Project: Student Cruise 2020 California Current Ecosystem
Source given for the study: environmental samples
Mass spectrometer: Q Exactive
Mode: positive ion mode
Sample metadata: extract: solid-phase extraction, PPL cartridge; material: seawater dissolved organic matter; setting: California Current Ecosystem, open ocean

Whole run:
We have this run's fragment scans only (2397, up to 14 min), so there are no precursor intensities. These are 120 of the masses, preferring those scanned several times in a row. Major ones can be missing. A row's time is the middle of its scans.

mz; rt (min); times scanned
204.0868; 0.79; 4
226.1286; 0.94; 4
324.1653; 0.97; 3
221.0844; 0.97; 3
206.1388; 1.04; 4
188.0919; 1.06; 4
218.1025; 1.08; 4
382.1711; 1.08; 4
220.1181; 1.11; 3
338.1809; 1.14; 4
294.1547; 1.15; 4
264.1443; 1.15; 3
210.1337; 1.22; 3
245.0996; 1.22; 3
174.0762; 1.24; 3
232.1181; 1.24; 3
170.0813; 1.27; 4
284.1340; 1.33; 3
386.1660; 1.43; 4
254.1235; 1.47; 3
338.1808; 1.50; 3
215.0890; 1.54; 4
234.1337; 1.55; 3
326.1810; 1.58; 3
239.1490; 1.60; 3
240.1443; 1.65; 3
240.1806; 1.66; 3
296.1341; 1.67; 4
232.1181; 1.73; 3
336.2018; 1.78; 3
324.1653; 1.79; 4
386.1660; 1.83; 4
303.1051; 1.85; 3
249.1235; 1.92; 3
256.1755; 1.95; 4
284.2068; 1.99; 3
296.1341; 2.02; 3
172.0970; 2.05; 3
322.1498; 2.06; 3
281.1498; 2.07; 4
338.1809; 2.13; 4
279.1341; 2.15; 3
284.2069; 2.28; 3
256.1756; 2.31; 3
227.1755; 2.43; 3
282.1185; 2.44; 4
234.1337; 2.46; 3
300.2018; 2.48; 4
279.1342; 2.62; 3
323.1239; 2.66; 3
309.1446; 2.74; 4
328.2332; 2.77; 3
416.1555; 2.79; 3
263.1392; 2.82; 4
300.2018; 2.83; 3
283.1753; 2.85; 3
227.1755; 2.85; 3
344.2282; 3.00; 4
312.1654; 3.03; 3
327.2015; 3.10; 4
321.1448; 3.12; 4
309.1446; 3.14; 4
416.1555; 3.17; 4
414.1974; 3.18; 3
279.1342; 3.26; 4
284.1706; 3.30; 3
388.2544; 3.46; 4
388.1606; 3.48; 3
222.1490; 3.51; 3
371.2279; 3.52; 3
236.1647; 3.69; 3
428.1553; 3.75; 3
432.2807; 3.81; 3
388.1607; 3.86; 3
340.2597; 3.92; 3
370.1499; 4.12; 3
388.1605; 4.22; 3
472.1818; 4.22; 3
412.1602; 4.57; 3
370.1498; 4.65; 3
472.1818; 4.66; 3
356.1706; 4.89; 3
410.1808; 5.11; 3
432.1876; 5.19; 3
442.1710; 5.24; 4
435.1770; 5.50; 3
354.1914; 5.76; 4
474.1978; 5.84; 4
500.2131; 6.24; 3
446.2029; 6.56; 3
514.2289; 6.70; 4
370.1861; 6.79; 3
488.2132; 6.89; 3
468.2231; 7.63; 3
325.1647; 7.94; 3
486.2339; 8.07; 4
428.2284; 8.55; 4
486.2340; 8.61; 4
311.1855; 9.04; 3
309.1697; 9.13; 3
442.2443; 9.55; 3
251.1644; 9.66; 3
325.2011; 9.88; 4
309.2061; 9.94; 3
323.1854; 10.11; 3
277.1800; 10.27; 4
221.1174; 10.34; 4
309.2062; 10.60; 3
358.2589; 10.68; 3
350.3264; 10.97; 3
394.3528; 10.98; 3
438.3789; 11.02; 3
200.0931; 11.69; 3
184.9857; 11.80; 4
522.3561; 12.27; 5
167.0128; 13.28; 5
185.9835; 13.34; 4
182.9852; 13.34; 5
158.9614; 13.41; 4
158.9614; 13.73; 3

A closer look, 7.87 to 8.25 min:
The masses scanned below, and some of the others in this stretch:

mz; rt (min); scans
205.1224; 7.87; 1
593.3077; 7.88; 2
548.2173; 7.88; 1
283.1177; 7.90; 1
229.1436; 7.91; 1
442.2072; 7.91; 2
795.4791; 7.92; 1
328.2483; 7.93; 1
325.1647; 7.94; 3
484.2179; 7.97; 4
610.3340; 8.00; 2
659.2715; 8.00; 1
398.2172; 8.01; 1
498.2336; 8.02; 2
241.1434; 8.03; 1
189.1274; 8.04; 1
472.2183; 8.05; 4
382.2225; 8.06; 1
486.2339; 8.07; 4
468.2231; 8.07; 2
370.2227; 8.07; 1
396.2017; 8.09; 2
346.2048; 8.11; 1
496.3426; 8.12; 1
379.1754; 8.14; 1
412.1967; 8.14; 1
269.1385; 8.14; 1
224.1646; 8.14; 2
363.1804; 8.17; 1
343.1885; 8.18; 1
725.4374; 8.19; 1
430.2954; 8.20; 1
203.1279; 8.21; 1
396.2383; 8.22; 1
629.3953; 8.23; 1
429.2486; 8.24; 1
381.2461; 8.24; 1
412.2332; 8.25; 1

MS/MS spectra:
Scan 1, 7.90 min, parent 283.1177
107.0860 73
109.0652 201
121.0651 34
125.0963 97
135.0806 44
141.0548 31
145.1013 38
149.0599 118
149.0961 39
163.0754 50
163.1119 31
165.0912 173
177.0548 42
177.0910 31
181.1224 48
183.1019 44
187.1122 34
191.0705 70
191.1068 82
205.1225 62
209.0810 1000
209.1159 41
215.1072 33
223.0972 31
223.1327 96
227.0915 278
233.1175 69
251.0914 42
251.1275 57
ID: C14H19O6+; most likely C14H18O6 as [M+H]+. No structure assigned.
Annotated peaks: 107.0860 = C8H11+; 109.0652 = C7H9O+; 125.0963 = C8H13O+; 135.0806 = C9H11O+; 149.0599 = C9H9O2+; 163.0754 = C10H11O2+; 165.0912 = C10H13O2+; 177.0548 = C10H9O3+; 181.1224 = C11H17O2+; 183.1019 = C10H15O3+; 191.0705 = C11H11O3+; 191.1068 = C12H15O2+; 205.1225 = C13H17O2+; 209.0810 = C11H13O4+; 227.0915 = C11H15O5+; 251.0914 = C13H15O5+

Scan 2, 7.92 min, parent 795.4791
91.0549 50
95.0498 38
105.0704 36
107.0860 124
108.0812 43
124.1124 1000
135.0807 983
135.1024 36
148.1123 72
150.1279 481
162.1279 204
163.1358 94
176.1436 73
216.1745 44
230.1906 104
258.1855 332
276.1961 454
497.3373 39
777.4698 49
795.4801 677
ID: By mass alone: 162.1279 C11H16N+, 150.1279 C10H16N+, 148.1123 C10H14N+, 135.0807 C9H11O+, 124.1124 C8H14N+, 107.0860 C8H11+, 91.0549 C7H7+.

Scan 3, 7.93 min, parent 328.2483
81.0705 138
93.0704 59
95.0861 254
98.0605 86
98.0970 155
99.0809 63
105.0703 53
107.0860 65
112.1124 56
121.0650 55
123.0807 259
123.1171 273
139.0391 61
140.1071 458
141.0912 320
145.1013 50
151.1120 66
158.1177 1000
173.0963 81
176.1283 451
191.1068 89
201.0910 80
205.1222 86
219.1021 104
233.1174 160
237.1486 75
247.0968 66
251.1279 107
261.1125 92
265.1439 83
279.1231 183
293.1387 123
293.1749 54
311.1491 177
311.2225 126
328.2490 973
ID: [M+H]+ of C18H33NO4; a weak lead is CC(C)CC1NC(=O)CCCCCCCC(C)OC(=O)CC1O or something close to it.
Annotated peaks: 81.0705 = C6H9+; 93.0704 = C7H9+; 95.0861 = C7H11+; 98.0605 = C5H8NO+; 98.0970 = C6H12N+; 99.0809 = C6H11O+; 105.0703 = C8H9+; 107.0860 = C8H11+; 112.1124 = C7H14N+; 121.0650 = C8H9O+; 123.0807 = C8H11O+; 123.1171 = C9H15+; 139.0391 = C7H7O3+; 140.1071 = C8H14NO+; 141.0912 = C8H13O2+; 145.1013 = C11H13+; 151.1120 = C10H15O+; 158.1177 = C8H16NO2+; 173.0963 = C12H13O+; 176.1283 = C8H18NO3+; 311.2225 = C18H31O4+; 328.2490 = C18H34NO4+ precursor

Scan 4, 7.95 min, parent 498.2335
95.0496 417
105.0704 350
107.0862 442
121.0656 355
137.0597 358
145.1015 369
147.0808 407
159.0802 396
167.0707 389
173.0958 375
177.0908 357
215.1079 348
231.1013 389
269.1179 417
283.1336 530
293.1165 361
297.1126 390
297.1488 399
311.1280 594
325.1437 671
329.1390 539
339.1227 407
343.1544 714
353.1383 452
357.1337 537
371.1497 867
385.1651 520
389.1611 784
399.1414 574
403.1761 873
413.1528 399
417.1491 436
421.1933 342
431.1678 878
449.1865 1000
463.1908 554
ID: C24H36NO10+; most likely C24H32O10 as [M+NH4]+. No structure assigned.
Annotated peaks: 95.0496 = C6H7O+; 105.0704 = C8H9+; 107.0862 = C8H11+; 121.0656 = C8H9O+; 137.0597 = C8H9O2+; 145.1015 = C11H13+; 147.0808 = C10H11O+; 159.0802 = C11H11O+; 167.0707 = C9H11O3+; 173.0958 = C12H13O+; 177.0908 = C11H13O2+; 215.1079 = C14H15O2+; 269.1179 = C17H17O3+; 371.1497 = C21H23O6+; 385.1651 = C22H25O6+; 389.1611 = C21H25O7+; 403.1761 = C22H27O7+

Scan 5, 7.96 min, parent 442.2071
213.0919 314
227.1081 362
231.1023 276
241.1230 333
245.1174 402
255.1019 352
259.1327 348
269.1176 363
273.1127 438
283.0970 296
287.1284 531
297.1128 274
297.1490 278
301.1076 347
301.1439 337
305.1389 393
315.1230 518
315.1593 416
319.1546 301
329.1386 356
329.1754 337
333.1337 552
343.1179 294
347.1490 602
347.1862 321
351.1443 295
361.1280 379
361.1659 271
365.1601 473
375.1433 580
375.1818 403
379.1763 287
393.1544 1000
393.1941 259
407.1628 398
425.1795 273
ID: C21H32NO9+; most likely C21H28O9 as [M+NH4]+. No structure assigned.
Annotated peaks: 213.0919 = C14H13O2+; 227.1081 = C15H15O2+; 231.1023 = C14H15O3+; 241.1230 = C16H17O2+; 245.1174 = C15H17O3+; 297.1128 = C18H17O4+; 297.1490 = C19H21O3+; 301.1439 = C18H21O4+; 305.1389 = C17H21O5+; 315.1230 = C18H19O5+; 315.1593 = C19H23O4+; 319.1546 = C18H23O5+; 329.1386 = C19H21O5+; 329.1754 = C20H25O4+; 333.1337 = C18H21O6+; 343.1179 = C19H19O6+; 347.1490 = C19H23O6+; 347.1862 = C20H27O5+; 351.1443 = C18H23O7+; 361.1659 = C20H25O6+; 365.1601 = C19H25O7+; 379.1763 = C20H27O7+

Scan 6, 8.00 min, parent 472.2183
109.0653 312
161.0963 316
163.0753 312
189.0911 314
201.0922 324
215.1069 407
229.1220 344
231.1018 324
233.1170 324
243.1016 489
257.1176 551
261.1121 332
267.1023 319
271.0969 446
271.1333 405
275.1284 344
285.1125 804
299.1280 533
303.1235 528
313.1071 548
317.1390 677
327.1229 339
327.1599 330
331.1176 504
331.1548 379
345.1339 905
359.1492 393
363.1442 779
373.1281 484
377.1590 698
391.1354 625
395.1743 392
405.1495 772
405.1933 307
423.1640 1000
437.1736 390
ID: C22H34NO10+; most likely C22H30O10 as [M+NH4]+. No structure assigned.

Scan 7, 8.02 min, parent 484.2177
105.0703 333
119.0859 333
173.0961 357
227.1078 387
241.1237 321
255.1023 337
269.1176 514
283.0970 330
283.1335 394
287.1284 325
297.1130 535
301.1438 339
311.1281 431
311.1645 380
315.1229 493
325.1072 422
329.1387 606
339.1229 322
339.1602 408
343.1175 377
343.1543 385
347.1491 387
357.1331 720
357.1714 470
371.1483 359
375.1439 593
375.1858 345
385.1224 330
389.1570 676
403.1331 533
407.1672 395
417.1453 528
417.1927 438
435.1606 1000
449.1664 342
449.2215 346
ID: Composition C23H34NO10+; not identified further. This scan alone may not settle the call.

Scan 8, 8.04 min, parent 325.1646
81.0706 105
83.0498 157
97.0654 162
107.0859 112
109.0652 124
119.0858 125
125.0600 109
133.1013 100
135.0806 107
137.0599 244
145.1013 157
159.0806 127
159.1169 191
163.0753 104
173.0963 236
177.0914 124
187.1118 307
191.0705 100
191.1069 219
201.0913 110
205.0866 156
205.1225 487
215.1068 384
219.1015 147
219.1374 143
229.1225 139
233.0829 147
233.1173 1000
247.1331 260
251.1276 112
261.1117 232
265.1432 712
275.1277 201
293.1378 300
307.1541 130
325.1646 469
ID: C17H25O6+; most likely C17H24O6 as [M+H]+. No structure assigned.
Annotated peaks: 81.0706 = C6H9+; 83.0498 = C5H7O+; 97.0654 = C6H9O+; 107.0859 = C8H11+; 109.0652 = C7H9O+; 119.0858 = C9H11+; 125.0600 = C7H9O2+; 133.1013 = C10H13+; 135.0806 = C9H11O+; 137.0599 = C8H9O2+; 145.1013 = C11H13+; 159.0806 = C11H11O+; 159.1169 = C12H15+; 163.0753 = C10H11O2+; 173.0963 = C12H13O+; 177.0914 = C11H13O2+; 187.1118 = C13H15O+; 191.0705 = C11H11O3+; 191.1069 = C12H15O2+; 205.0866 = C12H13O3+; 205.1225 = C13H17O2+; 215.1068 = C14H15O2+; 219.1015 = C13H15O3+; 229.1225 = C15H17O2+; 233.1173 = C14H17O3+; 247.1331 = C15H19O3+; 251.1276 = C14H19O4+; 307.1541 = C17H23O5+; 325.1646 = C17H25O6+ precursor

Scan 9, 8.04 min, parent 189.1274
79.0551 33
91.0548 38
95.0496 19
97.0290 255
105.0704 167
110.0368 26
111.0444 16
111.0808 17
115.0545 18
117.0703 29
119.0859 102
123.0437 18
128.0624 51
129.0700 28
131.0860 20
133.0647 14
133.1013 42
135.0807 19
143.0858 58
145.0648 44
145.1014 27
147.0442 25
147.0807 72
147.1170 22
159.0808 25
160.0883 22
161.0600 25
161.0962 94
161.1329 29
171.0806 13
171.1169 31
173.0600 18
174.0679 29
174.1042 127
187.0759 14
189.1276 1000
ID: Composition C13H17O+; not identified further.
Annotated peaks: 79.0551 = C6H7+; 91.0548 = C7H7+; 95.0496 = C6H7O+; 105.0704 = C8H9+; 111.0808 = C7H11O+; 115.0545 = C9H7+; 117.0703 = C9H9+; 119.0859 = C9H11+; 128.0624 = C10H8+•; 129.0700 = C10H9+; 131.0860 = C10H11+; 133.0647 = C9H9O+; 133.1013 = C10H13+; 135.0807 = C9H11O+; 143.0858 = C11H11+; 145.0648 = C10H9O+; 145.1014 = C11H13+; 147.0807 = C10H11O+; 147.1170 = C11H15+; 159.0808 = C11H11O+; 161.0962 = C11H13O+; 161.1329 = C12H17+; 171.1169 = C13H15+; 174.1042 = C12H14O+•; 189.1276 = C13H17O+ precursor

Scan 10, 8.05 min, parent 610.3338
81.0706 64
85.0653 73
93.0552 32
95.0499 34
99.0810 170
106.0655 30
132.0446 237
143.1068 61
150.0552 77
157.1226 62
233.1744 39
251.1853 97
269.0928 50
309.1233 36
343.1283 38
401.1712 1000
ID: Best ion formula, uncertain: C30H48N3O10+. This scan alone may not settle the call.

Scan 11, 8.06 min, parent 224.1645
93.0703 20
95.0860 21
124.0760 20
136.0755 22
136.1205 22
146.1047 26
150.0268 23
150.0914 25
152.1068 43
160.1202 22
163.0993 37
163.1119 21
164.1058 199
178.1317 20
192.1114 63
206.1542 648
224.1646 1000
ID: C13H22NO2+; most likely C13H21NO2 as [M+H]+. No structure assigned.
Annotated peaks: 152.1068 = C9H14NO+; 206.1542 = C13H20NO+; 224.1646 = C13H22NO2+ precursor

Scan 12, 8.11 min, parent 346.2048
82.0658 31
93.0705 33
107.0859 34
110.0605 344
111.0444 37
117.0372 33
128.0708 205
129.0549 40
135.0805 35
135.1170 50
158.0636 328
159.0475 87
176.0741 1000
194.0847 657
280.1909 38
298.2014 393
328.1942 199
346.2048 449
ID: Best ion formula, uncertain: C17H32NO4S+.
Annotated peaks: 110.0605 = C6H8NO+; 128.0708 = C6H10NO2+; 129.0549 = C6H9O3+; 135.1170 = C10H15+; 158.0636 = C7H12NOS+; 159.0475 = C7H11O2S+; 176.0741 = C7H14NO2S+; 194.0847 = C7H16NO3S+; 298.2014 = C16H28NO4+; 346.2048 = C17H32NO4S+ precursor

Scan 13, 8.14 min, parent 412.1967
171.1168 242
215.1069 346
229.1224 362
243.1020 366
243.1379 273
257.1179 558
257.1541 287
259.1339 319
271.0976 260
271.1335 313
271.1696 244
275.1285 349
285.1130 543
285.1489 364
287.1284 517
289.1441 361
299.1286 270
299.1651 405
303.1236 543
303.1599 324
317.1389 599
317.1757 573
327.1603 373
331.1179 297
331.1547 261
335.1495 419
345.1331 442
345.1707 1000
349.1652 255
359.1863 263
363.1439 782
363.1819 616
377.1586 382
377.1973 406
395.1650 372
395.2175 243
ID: C20H30NO8+; most likely C20H26O8 as [M+NH4]+. No structure assigned.
Annotated peaks: 171.1168 = C13H15+; 215.1069 = C14H15O2+; 229.1224 = C15H17O2+; 243.1379 = C16H19O2+; 257.1541 = C17H21O2+; 259.1339 = C16H19O3+; 271.1335 = C17H19O3+; 271.1696 = C18H23O2+; 275.1285 = C16H19O4+; 285.1130 = C17H17O4+; 285.1489 = C18H21O3+; 287.1284 = C17H19O4+; 289.1441 = C17H21O4+; 299.1286 = C18H19O4+; 299.1651 = C19H23O3+; 303.1236 = C17H19O5+; 303.1599 = C18H23O4+; 317.1389 = C18H21O5+; 317.1757 = C19H25O4+; 331.1179 = C18H19O6+; 331.1547 = C19H23O5+; 335.1495 = C18H23O6+; 349.1652 = C19H25O6+; 363.1439 = C19H23O7+

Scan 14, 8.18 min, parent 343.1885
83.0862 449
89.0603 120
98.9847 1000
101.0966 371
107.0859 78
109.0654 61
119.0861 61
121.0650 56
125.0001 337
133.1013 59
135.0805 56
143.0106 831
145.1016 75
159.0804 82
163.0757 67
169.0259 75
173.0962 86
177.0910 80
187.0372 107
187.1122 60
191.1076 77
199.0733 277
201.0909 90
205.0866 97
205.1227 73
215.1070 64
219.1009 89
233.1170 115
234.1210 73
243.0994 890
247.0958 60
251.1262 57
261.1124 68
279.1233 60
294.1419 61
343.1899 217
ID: [M+H]+ of C14H31O7P; a weak lead is bis(2-butoxyethyl) 2-hydroxyethyl phosphate, CCCCOCCOP(=O)(OCCO)OCCOCCCC or something close to it.
Annotated peaks: 83.0862 = C6H11+; 89.0603 = C4H9O2+; 98.9847 = H4O4P+; 101.0966 = C6H13O+; 107.0859 = C8H11+; 109.0654 = C7H9O+; 119.0861 = C9H11+; 121.0650 = C8H9O+; 125.0001 = C2H6O4P+; 133.1013 = C10H13+; 135.0805 = C9H11O+; 143.0106 = C2H8O5P+; 145.1016 = C11H13+; 159.0804 = C11H11O+; 163.0757 = C10H11O2+; 169.0259 = C4H10O5P+; 173.0962 = C12H13O+; 177.0910 = C11H13O2+; 187.0372 = C4H12O6P+; 187.1122 = C13H15O+; 191.1076 = C12H15O2+; 199.0733 = C6H16O5P+; 205.1227 = C13H17O2+; 243.0994 = C8H20O6P+; 247.0958 = C7H20O7P+; 343.1899 = C14H32O7P+ precursor
Ranked candidates for C14H31O7P [M+H]+: bis(2-butoxyethyl) 2-hydroxyethyl phosphate, CCCCOCCOP(=O)(OCCO)OCCOCCCC: 0.18; other: 0.82

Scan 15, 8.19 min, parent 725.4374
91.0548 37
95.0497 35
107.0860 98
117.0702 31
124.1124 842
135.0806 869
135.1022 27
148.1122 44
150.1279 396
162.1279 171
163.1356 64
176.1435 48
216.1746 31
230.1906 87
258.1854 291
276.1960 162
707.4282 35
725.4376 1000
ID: Tentative formulas, best first: C41H61N2O9+ 0.59. If right, neutral C41H60N2O9, [M+H]+. If C41H61N2O9+: assigned ions: 276.1960 C17H26NO2+, 258.1854 C17H24NO+, 230.1906 C16H24N+, 176.1435 C12H18N+, 162.1279 C11H16N+, 150.1279 C10H16N+, 148.1122 C10H14N+, 135.0806 C9H11O+, 124.1124 C8H14N+, 107.0860 C8H11+, 95.0497 C6H7O+, 91.0548 C7H7+.

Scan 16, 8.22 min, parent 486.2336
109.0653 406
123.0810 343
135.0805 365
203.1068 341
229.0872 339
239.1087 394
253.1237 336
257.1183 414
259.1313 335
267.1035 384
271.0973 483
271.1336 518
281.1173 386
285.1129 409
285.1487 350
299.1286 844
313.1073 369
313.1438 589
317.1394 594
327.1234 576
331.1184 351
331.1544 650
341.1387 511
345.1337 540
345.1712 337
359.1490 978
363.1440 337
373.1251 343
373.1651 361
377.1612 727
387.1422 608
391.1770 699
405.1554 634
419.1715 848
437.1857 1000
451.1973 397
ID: C23H36NO10+; most likely C23H32O10 as [M+NH4]+. No structure assigned.

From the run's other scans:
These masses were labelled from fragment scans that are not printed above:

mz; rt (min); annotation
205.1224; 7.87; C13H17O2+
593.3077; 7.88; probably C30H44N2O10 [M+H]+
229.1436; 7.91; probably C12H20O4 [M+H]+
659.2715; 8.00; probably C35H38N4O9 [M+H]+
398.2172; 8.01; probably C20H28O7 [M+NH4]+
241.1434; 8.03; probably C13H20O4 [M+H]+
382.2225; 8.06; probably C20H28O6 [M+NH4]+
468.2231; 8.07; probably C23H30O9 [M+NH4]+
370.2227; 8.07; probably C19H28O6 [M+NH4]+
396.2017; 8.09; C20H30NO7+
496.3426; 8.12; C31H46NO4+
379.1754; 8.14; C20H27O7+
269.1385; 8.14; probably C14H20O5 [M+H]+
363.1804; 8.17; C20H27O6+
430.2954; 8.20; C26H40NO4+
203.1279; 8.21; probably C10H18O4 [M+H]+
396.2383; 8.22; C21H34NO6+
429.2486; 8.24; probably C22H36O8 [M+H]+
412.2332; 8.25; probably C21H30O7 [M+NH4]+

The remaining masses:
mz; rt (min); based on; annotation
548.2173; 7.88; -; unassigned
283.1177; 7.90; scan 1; probably C14H18O6 [M+H]+
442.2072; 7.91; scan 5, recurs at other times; probably C21H28O9 [M+NH4]+ (perhaps background, or a peak's tail)
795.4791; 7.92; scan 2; unassigned
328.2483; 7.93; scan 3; tentatively CC(C)CC1NC(=O)CCCCCCCC(C)OC(=O)CC1O or an isomer, C18H33NO4 [M+H]+
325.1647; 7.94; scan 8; probably C17H24O6 [M+H]+
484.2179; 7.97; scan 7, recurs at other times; probably C23H34NO10+ (perhaps background, or a peak's tail)
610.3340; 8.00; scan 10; tentatively C30H48N3O10+
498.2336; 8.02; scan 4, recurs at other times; probably C24H32O10 [M+NH4]+ (perhaps background, or a peak's tail)
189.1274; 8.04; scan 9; C13H17O+
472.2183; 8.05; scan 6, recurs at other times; probably C22H30O10 [M+NH4]+ (perhaps background, or a peak's tail)
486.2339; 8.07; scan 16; probably C23H32O10 [M+NH4]+
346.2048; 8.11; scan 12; tentatively C17H32NO4S+
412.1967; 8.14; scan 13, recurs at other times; probably C20H26O8 [M+NH4]+ (perhaps background, or a peak's tail)
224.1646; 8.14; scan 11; probably C13H21NO2 [M+H]+
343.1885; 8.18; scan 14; tentatively bis(2-butoxyethyl) 2-hydroxyethyl phosphate or an isomer, C14H31O7P [M+H]+, usually a lab contaminant
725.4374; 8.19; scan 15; unassigned
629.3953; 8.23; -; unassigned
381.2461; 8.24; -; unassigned